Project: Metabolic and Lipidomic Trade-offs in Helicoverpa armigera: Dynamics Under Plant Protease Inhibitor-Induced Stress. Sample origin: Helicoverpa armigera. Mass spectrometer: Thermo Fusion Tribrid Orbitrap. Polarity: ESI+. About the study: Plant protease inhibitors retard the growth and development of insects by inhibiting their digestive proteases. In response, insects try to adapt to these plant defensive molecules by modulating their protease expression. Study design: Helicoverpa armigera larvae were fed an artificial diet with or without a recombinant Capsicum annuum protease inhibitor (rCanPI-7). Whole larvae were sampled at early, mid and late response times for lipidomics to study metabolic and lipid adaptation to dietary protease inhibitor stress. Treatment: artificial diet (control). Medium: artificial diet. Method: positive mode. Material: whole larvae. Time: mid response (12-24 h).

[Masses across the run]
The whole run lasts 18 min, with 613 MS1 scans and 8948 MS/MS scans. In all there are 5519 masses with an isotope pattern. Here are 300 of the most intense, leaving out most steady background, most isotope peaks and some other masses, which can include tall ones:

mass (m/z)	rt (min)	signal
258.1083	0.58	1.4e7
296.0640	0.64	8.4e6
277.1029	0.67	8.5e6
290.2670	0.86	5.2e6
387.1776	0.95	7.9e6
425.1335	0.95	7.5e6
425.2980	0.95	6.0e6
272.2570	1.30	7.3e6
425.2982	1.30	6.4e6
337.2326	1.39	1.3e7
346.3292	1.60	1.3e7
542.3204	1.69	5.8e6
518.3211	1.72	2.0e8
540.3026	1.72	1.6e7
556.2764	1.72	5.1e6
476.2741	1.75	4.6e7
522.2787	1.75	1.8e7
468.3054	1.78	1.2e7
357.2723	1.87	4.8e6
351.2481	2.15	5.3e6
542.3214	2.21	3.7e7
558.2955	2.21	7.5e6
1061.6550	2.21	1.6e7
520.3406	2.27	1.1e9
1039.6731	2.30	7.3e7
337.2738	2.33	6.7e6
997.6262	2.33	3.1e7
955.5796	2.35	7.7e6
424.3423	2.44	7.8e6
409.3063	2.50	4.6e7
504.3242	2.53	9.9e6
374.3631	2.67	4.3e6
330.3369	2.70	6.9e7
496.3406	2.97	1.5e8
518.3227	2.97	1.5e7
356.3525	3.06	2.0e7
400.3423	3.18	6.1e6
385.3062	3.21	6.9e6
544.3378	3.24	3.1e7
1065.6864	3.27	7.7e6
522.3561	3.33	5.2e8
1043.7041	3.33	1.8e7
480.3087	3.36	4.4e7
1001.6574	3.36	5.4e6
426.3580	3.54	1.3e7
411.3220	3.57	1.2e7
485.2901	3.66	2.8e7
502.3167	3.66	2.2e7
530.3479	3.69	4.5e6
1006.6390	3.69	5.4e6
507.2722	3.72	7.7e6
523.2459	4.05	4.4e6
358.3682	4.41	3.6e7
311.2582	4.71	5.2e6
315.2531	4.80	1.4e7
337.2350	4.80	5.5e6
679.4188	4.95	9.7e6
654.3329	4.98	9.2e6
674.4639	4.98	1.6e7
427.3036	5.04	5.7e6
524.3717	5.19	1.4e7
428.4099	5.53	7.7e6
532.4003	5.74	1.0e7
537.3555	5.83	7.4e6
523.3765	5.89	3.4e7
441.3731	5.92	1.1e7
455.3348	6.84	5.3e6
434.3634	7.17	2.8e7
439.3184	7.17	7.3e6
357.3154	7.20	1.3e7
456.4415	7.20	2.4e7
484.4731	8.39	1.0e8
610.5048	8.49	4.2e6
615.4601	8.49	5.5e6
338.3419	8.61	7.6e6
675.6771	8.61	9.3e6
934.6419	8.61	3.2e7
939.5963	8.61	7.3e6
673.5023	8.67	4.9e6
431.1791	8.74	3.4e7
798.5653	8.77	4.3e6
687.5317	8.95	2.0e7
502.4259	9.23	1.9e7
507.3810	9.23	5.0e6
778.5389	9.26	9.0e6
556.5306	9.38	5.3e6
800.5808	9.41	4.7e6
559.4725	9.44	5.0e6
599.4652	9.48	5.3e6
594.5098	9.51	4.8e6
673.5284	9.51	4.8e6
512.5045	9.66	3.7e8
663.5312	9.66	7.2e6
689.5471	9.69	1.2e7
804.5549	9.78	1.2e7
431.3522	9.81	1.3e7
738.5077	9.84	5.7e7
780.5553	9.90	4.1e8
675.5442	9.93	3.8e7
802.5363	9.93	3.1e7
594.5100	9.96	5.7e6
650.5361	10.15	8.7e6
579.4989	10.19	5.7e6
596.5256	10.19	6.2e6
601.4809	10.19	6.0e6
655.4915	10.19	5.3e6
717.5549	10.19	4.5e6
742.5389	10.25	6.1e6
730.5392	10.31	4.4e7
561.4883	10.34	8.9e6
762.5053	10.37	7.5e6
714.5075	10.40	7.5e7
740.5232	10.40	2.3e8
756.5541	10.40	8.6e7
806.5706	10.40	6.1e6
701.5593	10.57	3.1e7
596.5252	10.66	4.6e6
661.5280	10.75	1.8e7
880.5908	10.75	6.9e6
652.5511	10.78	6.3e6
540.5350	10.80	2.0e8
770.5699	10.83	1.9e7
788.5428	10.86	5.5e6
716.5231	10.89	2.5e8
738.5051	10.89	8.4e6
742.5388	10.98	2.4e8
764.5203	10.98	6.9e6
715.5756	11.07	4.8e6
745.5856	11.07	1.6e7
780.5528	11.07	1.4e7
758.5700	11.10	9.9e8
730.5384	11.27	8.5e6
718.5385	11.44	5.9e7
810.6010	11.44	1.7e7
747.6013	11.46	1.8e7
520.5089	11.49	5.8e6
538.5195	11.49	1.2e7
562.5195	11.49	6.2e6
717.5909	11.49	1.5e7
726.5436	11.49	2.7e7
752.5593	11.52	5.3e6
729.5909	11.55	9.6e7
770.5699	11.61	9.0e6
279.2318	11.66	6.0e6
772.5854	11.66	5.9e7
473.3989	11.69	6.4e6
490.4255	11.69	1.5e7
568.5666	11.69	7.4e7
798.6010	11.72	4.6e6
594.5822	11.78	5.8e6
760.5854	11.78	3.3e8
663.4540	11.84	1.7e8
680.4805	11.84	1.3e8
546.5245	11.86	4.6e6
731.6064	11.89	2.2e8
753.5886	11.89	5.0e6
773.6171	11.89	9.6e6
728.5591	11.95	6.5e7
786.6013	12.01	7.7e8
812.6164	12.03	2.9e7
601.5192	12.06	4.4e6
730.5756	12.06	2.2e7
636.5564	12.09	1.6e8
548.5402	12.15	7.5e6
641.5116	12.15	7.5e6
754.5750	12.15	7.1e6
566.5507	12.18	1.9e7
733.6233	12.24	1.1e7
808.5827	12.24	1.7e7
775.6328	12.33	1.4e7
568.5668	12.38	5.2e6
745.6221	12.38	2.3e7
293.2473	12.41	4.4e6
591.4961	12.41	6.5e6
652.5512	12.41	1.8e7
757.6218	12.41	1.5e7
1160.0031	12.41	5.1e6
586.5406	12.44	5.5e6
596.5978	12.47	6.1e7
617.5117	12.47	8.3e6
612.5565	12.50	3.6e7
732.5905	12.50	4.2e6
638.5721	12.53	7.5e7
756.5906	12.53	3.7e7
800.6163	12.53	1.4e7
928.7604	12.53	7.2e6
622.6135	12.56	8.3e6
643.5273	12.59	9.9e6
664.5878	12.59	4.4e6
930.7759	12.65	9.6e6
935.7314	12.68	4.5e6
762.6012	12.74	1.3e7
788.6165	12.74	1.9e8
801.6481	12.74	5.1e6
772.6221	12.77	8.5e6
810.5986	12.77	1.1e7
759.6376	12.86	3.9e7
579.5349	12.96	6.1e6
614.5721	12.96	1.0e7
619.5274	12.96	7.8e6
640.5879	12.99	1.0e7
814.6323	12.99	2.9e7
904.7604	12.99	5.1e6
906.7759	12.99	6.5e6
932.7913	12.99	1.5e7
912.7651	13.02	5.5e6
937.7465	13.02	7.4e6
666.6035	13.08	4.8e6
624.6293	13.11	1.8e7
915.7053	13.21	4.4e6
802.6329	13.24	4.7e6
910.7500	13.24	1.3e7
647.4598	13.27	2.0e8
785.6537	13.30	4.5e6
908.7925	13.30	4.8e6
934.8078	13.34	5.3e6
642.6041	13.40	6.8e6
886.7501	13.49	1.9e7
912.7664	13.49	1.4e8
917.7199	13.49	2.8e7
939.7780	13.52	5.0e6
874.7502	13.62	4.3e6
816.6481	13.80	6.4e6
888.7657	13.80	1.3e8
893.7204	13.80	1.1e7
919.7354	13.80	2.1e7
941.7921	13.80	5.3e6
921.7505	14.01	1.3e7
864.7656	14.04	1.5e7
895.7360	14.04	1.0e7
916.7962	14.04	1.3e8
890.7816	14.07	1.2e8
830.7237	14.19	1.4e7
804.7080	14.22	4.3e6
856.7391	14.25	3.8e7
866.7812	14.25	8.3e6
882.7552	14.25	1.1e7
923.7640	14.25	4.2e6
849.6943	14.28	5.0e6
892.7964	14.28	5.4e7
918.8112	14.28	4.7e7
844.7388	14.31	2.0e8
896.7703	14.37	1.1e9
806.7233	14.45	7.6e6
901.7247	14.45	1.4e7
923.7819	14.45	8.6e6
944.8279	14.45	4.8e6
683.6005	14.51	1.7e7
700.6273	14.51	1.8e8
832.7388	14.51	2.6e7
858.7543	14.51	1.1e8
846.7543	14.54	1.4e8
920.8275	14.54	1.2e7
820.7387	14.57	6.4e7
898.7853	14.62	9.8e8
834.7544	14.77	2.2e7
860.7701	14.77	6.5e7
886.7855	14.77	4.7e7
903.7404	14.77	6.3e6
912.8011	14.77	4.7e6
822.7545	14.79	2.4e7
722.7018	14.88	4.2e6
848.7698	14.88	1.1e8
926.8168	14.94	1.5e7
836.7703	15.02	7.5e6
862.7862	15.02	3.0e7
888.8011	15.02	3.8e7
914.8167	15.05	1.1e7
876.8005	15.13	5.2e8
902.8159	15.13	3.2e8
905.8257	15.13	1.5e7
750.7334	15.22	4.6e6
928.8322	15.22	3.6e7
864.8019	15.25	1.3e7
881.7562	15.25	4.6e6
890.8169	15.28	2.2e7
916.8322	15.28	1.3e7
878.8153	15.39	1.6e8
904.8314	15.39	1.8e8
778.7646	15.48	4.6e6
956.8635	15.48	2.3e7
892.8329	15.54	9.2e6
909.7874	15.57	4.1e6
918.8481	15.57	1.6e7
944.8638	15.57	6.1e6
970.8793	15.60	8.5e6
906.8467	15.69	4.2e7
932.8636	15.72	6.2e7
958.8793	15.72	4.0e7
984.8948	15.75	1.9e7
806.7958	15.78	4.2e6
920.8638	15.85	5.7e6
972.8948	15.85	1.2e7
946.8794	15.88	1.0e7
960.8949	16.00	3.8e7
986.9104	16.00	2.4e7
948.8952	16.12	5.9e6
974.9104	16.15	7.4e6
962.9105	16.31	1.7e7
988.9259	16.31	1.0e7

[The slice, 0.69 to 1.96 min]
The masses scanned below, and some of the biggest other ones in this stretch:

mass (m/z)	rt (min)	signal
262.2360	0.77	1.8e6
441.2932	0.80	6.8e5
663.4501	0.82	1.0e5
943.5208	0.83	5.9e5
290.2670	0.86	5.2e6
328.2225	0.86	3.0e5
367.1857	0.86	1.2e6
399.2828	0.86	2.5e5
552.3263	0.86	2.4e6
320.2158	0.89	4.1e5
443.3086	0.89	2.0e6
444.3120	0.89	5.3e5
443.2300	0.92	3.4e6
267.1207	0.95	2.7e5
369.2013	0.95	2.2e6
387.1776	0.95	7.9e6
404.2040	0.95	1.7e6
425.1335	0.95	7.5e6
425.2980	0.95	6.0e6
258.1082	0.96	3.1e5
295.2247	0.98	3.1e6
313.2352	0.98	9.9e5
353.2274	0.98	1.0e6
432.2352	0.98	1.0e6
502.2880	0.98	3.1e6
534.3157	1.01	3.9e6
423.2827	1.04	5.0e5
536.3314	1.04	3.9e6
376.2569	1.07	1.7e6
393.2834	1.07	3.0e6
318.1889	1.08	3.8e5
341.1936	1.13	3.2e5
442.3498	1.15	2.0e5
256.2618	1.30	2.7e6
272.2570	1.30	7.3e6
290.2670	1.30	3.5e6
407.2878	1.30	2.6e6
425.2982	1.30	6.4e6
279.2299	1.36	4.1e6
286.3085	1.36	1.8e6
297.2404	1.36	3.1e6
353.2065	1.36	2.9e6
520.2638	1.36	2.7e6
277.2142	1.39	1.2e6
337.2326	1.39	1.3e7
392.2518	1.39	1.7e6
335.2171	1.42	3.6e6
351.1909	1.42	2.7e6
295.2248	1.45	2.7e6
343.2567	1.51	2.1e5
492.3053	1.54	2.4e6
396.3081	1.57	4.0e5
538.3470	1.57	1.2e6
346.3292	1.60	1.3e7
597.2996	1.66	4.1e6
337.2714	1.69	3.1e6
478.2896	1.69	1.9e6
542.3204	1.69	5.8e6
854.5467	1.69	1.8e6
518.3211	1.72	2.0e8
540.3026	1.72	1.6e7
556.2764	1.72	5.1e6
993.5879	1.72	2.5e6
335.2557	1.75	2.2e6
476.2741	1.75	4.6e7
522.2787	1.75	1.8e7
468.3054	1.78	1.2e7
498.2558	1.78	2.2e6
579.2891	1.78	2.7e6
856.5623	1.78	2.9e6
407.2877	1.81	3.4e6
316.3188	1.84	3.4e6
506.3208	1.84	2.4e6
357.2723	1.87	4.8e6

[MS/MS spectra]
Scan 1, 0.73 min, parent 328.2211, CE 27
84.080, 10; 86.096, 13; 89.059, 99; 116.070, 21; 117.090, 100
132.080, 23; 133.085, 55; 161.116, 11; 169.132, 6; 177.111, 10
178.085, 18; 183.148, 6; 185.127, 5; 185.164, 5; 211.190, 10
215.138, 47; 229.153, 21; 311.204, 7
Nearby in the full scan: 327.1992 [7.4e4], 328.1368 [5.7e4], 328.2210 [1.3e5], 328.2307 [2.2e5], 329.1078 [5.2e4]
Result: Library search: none. Formula: undetermined. By mass alone: 169.132 C9H17N2O+, 161.116 C8H17O3+, 133.085 C6H13O3+, 117.090 C6H13O2+, 116.070 C5H10NO2+, 89.059 C4H9O2+, 86.096 C5H12N+, 84.080 C5H10N+. The spectrum may be mixed.

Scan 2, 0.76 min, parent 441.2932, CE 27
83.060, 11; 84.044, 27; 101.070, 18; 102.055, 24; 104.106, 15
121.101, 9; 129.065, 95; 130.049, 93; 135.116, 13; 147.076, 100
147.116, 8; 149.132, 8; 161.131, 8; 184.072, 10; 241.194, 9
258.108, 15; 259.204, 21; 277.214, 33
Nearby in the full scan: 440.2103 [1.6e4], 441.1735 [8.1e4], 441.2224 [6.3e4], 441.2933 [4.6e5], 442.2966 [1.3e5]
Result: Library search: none. Formula: undetermined. By mass alone: 161.131 C12H17+, 149.132 C11H17+, 147.116 C11H15+, 147.076 C5H11N2O3+, 135.116 C10H15+, 130.049 C5H8NO3+, 129.065 C5H9N2O2+, 121.101 C9H13+, 104.106 C5H14NO+, 102.055 C4H8NO2+, 101.070 C4H9N2O+, 84.044 C4H6NO+, 83.060 C4H7N2+.

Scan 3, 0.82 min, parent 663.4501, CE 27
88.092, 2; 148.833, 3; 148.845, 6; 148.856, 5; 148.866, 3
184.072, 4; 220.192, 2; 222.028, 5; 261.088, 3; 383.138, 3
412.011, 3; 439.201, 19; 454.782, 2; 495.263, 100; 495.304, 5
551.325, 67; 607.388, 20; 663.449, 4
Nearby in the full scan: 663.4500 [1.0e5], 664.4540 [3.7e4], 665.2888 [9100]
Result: Likely Tris(2,4-di-tert-butylphenyl)phosphate, CC(C)(C)c1ccc(OP(=O)(Oc2ccc(C(C)(C)C)cc2C(C)(C)C)Oc2ccc(C(C)(C)C)cc2C(C)(C)C)c(C(C)(C)C)c1 or a close isomer (C42H63O4P, [M+H]+).
Annotated peaks: 439.201: C26H32O4P+ | 495.263: C30H40O4P+ (loss of C12H24) | 551.325: C34H48O4P+ (loss of C8H16) | 607.388: C38H56O4P+ (loss of C4H8) | 663.449: C42H64O4P+ precursor
Possible structures for C42H63O4P [M+H]+ (probability): Tris(2,4-di-tert-butylphenyl)phosphate, CC(C)(C)c1ccc(OP(=O)(Oc2ccc(C(C)(C)C)cc2C(C)(C)C)Oc2ccc(C(C)(C)C)cc2C(C)(C)C)c(C(C)(C)C)c1: 39% | tris(3,5-ditert-butylphenyl) phosphate, CC(C)(C)c1cc(OP(=O)(Oc2cc(C(C)(C)C)cc(C(C)(C)C)c2)Oc2cc(C(C)(C)C)cc(C(C)(C)C)c2)cc(C(C)(C)C)c1: 4% | not listed: 57%

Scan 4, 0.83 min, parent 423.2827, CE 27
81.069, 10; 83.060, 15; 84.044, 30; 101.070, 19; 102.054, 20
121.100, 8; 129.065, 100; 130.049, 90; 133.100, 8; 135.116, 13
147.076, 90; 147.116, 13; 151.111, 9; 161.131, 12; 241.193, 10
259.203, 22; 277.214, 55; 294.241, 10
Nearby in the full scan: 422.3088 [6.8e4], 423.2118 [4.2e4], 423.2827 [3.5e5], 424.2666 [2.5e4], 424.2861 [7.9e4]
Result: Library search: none. Formula: undetermined. By mass alone: 161.131 C12H17+, 151.111 C10H15O+, 147.116 C11H15+, 147.076 C5H11N2O3+, 135.116 C10H15+, 133.100 C10H13+, 130.049 C5H8NO3+, 129.065 C5H9N2O2+, 121.100 C9H13+, 102.054 C4H8NO2+, 101.070 C4H9N2O+, 84.044 C4H6NO+, 83.060 C4H7N2+, 81.069 C6H9+.

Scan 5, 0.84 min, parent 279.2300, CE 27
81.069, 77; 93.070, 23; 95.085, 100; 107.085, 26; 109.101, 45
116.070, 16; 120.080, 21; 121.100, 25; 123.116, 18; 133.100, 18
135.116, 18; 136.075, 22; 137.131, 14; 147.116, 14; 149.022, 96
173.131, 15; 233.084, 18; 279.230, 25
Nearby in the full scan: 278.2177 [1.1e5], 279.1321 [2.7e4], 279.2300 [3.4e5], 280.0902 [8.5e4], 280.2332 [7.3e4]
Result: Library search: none. Formula: undetermined. By mass alone: 147.116 C11H15+, 137.131 C10H17+, 135.116 C10H15+, 133.100 C10H13+, 123.116 C9H15+, 121.100 C9H13+, 109.101 C8H13+, 107.085 C8H11+, 95.085 C7H11+, 93.070 C7H9+, 81.069 C6H9+.

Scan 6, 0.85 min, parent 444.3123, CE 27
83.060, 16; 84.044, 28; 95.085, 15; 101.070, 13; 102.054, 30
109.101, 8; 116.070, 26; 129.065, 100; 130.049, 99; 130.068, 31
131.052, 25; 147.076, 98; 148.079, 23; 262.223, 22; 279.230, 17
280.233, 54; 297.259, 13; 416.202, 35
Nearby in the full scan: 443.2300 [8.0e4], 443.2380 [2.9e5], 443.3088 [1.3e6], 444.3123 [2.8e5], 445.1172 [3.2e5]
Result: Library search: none. Formula: undetermined. By mass alone: 147.076 C5H11N2O3+, 130.049 C5H8NO3+, 129.065 C5H9N2O2+, 116.070 C5H10NO2+, 109.101 C8H13+, 102.054 C4H8NO2+, 101.070 C4H9N2O+, 95.085 C7H11+, 84.044 C4H6NO+, 83.060 C4H7N2+.

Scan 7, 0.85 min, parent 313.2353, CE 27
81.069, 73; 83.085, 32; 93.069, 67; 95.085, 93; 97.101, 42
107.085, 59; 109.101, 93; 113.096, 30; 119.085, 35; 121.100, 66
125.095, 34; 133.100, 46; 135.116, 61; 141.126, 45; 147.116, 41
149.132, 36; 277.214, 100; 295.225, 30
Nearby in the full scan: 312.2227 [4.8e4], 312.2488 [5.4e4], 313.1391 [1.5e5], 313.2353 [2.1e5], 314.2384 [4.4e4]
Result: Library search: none. Formula: undetermined. By mass alone: 149.132 C11H17+, 141.126 C9H17O+, 135.116 C10H15+, 125.095 C8H13O+, 121.100 C9H13+, 113.096 C7H13O+, 109.101 C8H13+, 107.085 C8H11+, 97.101 C7H13+, 95.085 C7H11+, 93.069 C7H9+, 83.085 C6H11+, 81.069 C6H9+.

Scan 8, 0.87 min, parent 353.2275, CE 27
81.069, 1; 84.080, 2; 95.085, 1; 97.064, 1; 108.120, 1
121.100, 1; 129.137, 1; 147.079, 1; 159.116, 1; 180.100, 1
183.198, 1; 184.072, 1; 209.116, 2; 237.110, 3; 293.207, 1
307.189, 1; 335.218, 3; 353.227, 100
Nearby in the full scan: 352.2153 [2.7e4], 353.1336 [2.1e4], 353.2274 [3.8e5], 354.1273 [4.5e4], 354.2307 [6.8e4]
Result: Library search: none. Formula: undetermined. By mass alone: 159.116 C12H15+, 129.137 C7H17N2+, 121.100 C9H13+, 97.064 C6H9O+, 95.085 C7H11+, 84.080 C5H10N+, 81.069 C6H9+.

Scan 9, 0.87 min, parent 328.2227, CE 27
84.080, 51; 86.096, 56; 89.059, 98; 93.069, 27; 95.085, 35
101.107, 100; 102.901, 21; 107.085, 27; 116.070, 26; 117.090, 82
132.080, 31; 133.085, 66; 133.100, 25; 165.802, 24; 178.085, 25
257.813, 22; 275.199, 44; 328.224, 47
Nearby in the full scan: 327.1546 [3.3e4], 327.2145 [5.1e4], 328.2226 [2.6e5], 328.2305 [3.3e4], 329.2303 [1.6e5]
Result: Tentative composition C16H30N3O4+. This spectrum alone may not be enough to confirm it.
Annotated peaks: 84.080: C5H10N+ | 86.096: C5H12N+ | 93.069: C7H9+ | 95.085: C7H11+ | 101.107: C5H13N2+ | 107.085: C8H11+ | 116.070: C5H10NO2+ | 117.090: C6H13O2+ | 132.080: C9H10N+ | 133.100: C10H13+ (loss of C6H17N3O4) | 178.085: C10H12NO2+ | 328.224: C16H30N3O4+ precursor

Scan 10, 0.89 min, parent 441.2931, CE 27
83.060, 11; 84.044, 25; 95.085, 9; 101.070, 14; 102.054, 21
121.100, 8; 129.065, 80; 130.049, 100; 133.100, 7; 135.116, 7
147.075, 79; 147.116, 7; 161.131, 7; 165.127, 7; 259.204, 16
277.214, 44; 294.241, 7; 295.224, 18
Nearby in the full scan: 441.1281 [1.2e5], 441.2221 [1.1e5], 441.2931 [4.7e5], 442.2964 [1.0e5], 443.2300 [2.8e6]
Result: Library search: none. Formula: undetermined. By mass alone: 165.127 C11H17O+, 161.131 C12H17+, 147.116 C11H15+, 147.075 C5H11N2O3+, 135.116 C10H15+, 133.100 C10H13+, 130.049 C5H8NO3+, 129.065 C5H9N2O2+, 121.100 C9H13+, 102.054 C4H8NO2+, 101.070 C4H9N2O+, 95.085 C7H11+, 84.044 C4H6NO+, 83.060 C4H7N2+.

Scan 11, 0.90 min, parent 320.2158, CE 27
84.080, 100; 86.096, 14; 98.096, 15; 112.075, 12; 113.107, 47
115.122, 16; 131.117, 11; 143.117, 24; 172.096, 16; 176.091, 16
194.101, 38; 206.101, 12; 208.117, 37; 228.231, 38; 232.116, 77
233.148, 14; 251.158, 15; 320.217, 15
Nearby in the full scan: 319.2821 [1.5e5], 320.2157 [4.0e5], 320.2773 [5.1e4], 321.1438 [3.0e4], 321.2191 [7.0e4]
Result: Tentative composition C14H30N3O5+.
Annotated peaks: 84.080: C5H10N+ | 86.096: C5H12N+ | 98.096: C6H12N+ | 112.075: C6H10NO+ | 113.107: C6H13N2+ | 115.122: C6H15N2+ | 131.117: C6H15N2O+ (loss of C8H15NO4) | 143.117: C7H15N2O+ (loss of C7H15NO4) | 172.096: C8H14NO3+ (loss of C6H16N2O2) | 176.091: C7H14NO4+ (loss of C7H16N2O) | 194.101: C7H16NO5+ (loss of C7H14N2) | 206.101: C8H16NO5+ (loss of C6H14N2) | 208.117: C8H18NO5+ (loss of C6H12N2) | 232.116: C10H18NO5+ (loss of C4H12N2) | 233.148: C10H21N2O4+ (loss of C4H9NO) | 251.158: C10H23N2O5+ (loss of C4H7N) | 320.217: C14H30N3O5+ precursor

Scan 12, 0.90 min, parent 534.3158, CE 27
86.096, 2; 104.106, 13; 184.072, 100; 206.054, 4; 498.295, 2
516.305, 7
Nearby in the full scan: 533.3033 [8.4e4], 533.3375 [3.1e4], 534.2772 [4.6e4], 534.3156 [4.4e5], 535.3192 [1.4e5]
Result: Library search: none. Formula candidates: C24H50NNaO8P+, score 0.66. The first would be C24H50NO8P as [M+Na]+. Assuming C24H50NNaO8P+: assigned ions: 516.305 C24H48NNaO7P+, 206.054 C5H14NNaO4P+, 104.106 C5H14NO+.

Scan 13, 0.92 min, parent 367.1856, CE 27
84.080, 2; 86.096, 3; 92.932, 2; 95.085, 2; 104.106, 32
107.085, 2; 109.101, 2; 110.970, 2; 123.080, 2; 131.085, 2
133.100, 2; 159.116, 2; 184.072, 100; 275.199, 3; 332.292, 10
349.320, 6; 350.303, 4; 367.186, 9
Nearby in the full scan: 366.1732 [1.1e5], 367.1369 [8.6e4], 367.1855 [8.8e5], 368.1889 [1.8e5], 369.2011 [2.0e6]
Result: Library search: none. Formula candidates: C18H27N2O6+, score 0.44. By mass alone: 104.106 C5H14NO+.

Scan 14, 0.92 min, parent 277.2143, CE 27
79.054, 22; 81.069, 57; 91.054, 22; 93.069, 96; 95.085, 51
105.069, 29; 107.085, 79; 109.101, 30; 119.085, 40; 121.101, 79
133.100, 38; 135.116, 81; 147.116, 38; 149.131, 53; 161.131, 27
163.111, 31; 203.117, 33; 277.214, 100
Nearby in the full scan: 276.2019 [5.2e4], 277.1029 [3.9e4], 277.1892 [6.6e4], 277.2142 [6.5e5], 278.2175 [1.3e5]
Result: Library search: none. Formula: undetermined. By mass alone: 163.111 C11H15O+, 161.131 C12H17+, 149.131 C11H17+, 147.116 C11H15+, 135.116 C10H15+, 133.100 C10H13+, 121.101 C9H13+, 119.085 C9H11+, 109.101 C8H13+, 107.085 C8H11+, 105.069 C8H9+, 95.085 C7H11+, 93.069 C7H9+, 91.054 C7H7+, 81.069 C6H9+, 79.054 C6H7+.

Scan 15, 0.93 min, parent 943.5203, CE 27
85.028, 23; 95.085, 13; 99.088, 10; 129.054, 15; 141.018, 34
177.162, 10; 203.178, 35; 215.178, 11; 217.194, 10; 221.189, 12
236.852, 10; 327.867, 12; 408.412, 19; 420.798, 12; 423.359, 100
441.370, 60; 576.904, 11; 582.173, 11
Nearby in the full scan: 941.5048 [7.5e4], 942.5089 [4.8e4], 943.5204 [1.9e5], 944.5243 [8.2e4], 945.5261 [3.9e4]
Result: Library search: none. Formula: undetermined. By mass alone: 141.018 C6H5O4+, 129.054 C6H9O3+, 95.085 C7H11+, 85.028 C4H5O2+.

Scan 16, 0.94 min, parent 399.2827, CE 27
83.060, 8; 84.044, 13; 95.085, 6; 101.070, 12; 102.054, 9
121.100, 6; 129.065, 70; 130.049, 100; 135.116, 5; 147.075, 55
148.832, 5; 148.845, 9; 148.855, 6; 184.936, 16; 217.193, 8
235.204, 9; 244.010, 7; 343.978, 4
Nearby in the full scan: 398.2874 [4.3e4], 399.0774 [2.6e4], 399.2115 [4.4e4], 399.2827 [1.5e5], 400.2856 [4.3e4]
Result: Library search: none. Formula: undetermined. By mass alone: 147.075 C5H11N2O3+, 135.116 C10H15+, 130.049 C5H8NO3+, 129.065 C5H9N2O2+, 121.100 C9H13+, 102.054 C4H8NO2+, 101.070 C4H9N2O+, 95.085 C7H11+, 84.044 C4H6NO+, 83.060 C4H7N2+.

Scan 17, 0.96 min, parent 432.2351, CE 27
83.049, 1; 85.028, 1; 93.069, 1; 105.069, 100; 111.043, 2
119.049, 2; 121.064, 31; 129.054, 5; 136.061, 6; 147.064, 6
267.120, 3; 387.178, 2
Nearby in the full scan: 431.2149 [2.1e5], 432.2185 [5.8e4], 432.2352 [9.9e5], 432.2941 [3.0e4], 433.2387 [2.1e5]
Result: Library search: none. Formula candidates: C19H34N3O8+, score 0.28; C17H39NO9P+, score 0.16. By mass alone: 136.061 C5H6N5+, 121.064 C8H9O+, 105.069 C8H9+.

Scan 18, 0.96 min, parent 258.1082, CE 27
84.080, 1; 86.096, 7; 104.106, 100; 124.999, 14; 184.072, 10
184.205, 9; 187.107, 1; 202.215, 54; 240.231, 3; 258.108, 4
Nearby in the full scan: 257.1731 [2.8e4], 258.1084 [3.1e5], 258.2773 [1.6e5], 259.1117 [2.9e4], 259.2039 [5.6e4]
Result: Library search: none. Formula: undetermined. By mass alone: 104.106 C5H14NO+, 86.096 C5H12N+.

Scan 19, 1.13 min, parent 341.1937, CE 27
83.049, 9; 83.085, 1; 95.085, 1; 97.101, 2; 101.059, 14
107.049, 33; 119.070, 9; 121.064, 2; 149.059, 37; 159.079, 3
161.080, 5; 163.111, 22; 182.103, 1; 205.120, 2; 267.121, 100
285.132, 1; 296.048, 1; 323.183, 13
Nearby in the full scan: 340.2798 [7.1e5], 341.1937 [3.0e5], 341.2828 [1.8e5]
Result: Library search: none. Formula: undetermined. By mass alone: 163.111 C11H15O+, 119.070 C5H11O3+, 107.049 C7H7O+, 101.059 C5H9O2+, 83.049 C5H7O+.

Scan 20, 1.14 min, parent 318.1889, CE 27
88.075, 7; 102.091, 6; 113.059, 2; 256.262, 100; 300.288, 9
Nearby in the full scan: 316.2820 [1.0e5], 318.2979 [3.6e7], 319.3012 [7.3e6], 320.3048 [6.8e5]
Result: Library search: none. Formula: undetermined. By mass alone: 102.091 C5H12NO+, 88.075 C4H10NO+. The spectrum may be mixed.

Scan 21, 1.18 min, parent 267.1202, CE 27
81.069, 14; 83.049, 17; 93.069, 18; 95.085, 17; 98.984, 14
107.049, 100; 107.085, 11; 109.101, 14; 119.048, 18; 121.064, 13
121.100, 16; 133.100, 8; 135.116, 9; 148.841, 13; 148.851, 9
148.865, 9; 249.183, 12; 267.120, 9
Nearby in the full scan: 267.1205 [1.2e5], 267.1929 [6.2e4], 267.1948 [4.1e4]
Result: Tentative composition C12H20NaO5+. This spectrum alone may not be enough to confirm it.
Annotated peaks: 81.069: C6H9+ (loss of C6H11NaO5) | 83.049: C5H7O+ (loss of C7H13NaO4) | 93.069: C7H9+ (loss of C5H11NaO5) | 95.085: C7H11+ (loss of C5H9NaO5) | 107.049: C7H7O+ | 107.085: C8H11+ (loss of C4H9NaO5) | 109.101: C8H13+ (loss of C4H7NaO5) | 119.048: C8H7O+ | 121.064: C8H9O+ | 121.100: C9H13+ (loss of C3H7NaO5) | 133.100: C10H13+ | 135.116: C10H15+ (loss of C2H5NaO5) | 267.120: C12H20NaO5+ precursor

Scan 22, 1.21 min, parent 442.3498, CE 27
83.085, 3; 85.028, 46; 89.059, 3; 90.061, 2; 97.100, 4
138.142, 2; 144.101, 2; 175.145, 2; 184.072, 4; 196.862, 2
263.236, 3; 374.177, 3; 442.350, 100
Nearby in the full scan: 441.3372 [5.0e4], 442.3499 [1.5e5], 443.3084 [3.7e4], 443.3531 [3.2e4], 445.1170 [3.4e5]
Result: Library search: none. Formula: undetermined. By mass alone: 144.101 C7H14NO2+, 97.100 C7H13+, 89.059 C4H9O2+, 85.028 C4H5O2+, 83.085 C6H11+.

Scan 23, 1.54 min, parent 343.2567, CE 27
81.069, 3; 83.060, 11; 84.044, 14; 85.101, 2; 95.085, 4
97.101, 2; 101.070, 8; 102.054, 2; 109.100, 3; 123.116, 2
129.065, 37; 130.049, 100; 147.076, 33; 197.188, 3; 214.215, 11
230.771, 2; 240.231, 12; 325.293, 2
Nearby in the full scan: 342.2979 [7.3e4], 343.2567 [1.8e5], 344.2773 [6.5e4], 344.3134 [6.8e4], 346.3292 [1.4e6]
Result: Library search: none. Formula: undetermined. By mass alone: 147.076 C5H11N2O3+, 130.049 C5H8NO3+, 129.065 C5H9N2O2+, 101.070 C4H9N2O+, 84.044 C4H6NO+, 83.060 C4H7N2+.

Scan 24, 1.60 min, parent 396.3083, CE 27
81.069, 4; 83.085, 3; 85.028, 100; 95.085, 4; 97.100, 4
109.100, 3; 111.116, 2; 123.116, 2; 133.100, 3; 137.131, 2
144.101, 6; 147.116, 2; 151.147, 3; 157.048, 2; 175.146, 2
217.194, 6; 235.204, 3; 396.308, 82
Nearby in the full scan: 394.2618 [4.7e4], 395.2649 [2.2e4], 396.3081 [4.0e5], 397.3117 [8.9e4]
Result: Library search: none. Formula: undetermined. By mass alone: 144.101 C7H14NO2+, 85.028 C4H5O2+.

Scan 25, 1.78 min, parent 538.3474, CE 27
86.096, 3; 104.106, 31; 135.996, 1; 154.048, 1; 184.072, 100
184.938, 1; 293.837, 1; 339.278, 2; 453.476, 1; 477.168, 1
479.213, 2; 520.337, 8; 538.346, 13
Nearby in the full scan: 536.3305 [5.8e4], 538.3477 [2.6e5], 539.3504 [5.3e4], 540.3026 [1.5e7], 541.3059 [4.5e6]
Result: Lipid LPC 18:1;O (C26H52NO8P, [M+H]+); chains and positions are not fixed.
Annotated peaks: 104.106: C5H14NO+ | 184.072: C5H15NO4P+ | 520.337: C26H51NO7P+ (loss of H2O) | 538.346: C26H53NO8P+ precursor

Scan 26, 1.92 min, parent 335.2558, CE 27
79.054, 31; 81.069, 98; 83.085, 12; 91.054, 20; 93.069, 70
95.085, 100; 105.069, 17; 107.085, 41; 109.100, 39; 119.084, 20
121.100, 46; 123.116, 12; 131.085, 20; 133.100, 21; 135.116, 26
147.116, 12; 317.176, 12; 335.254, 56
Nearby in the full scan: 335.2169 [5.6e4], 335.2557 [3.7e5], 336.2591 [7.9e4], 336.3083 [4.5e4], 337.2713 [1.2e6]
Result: Ion formula C19H36NaO3+; adduct and structure open. This ion alone may not settle the call.
Annotated peaks: 79.054: C6H7+ | 81.069: C6H9+ | 83.085: C6H11+ | 91.054: C7H7+ | 93.069: C7H9+ | 95.085: C7H11+ | 105.069: C8H9+ | 107.085: C8H11+ | 109.100: C8H13+ | 119.084: C9H11+ | 121.100: C9H13+ | 123.116: C9H15+ | 131.085: C10H11+ | 133.100: C10H13+ | 135.116: C10H15+ | 147.116: C11H15+ | 335.254: C19H36NaO3+ precursor

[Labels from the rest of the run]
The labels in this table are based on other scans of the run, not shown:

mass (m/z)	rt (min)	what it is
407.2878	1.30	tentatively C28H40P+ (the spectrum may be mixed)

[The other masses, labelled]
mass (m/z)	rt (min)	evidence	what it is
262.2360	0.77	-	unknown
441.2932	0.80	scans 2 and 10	unknown
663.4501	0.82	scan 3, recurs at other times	likely Tris(2,4-di-tert-butylphenyl)phosphate or an isomer, C42H63O4P [M+H]+, usually a lab contaminant (perhaps background, or a peak's tail)
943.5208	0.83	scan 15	unknown
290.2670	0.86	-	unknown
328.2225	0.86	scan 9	tentatively C16H30N3O4+
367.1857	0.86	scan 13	unknown
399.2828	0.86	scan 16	unknown
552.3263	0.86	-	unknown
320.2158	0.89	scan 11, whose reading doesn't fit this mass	unknown
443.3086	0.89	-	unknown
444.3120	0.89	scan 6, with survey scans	probably an isotope peak of 443.3086
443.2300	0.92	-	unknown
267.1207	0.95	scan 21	tentatively C12H20NaO5+
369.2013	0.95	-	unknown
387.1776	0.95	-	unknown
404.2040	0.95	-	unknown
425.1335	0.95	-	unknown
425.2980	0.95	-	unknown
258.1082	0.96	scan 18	unknown
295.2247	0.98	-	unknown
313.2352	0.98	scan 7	unknown
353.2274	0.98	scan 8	unknown
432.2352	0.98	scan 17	unknown
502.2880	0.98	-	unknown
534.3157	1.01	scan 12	unknown
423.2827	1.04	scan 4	unknown
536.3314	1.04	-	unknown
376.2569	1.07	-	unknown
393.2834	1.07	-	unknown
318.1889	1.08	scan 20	unknown
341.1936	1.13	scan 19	unknown
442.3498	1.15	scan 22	unknown
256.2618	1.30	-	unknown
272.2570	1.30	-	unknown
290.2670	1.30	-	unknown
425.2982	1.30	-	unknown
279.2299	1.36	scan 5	unknown
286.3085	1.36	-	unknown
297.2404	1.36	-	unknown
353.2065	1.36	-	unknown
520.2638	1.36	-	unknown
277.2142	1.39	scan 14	unknown
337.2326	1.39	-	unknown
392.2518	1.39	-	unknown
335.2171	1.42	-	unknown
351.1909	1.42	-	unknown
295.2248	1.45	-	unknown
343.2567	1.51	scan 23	unknown
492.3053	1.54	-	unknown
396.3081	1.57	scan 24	unknown
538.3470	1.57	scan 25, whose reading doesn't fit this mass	unknown
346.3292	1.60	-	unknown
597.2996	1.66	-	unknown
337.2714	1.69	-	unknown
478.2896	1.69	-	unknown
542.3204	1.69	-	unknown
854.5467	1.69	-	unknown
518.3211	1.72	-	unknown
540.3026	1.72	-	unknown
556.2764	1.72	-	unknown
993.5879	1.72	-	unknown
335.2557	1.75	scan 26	probably C19H36NaO3+
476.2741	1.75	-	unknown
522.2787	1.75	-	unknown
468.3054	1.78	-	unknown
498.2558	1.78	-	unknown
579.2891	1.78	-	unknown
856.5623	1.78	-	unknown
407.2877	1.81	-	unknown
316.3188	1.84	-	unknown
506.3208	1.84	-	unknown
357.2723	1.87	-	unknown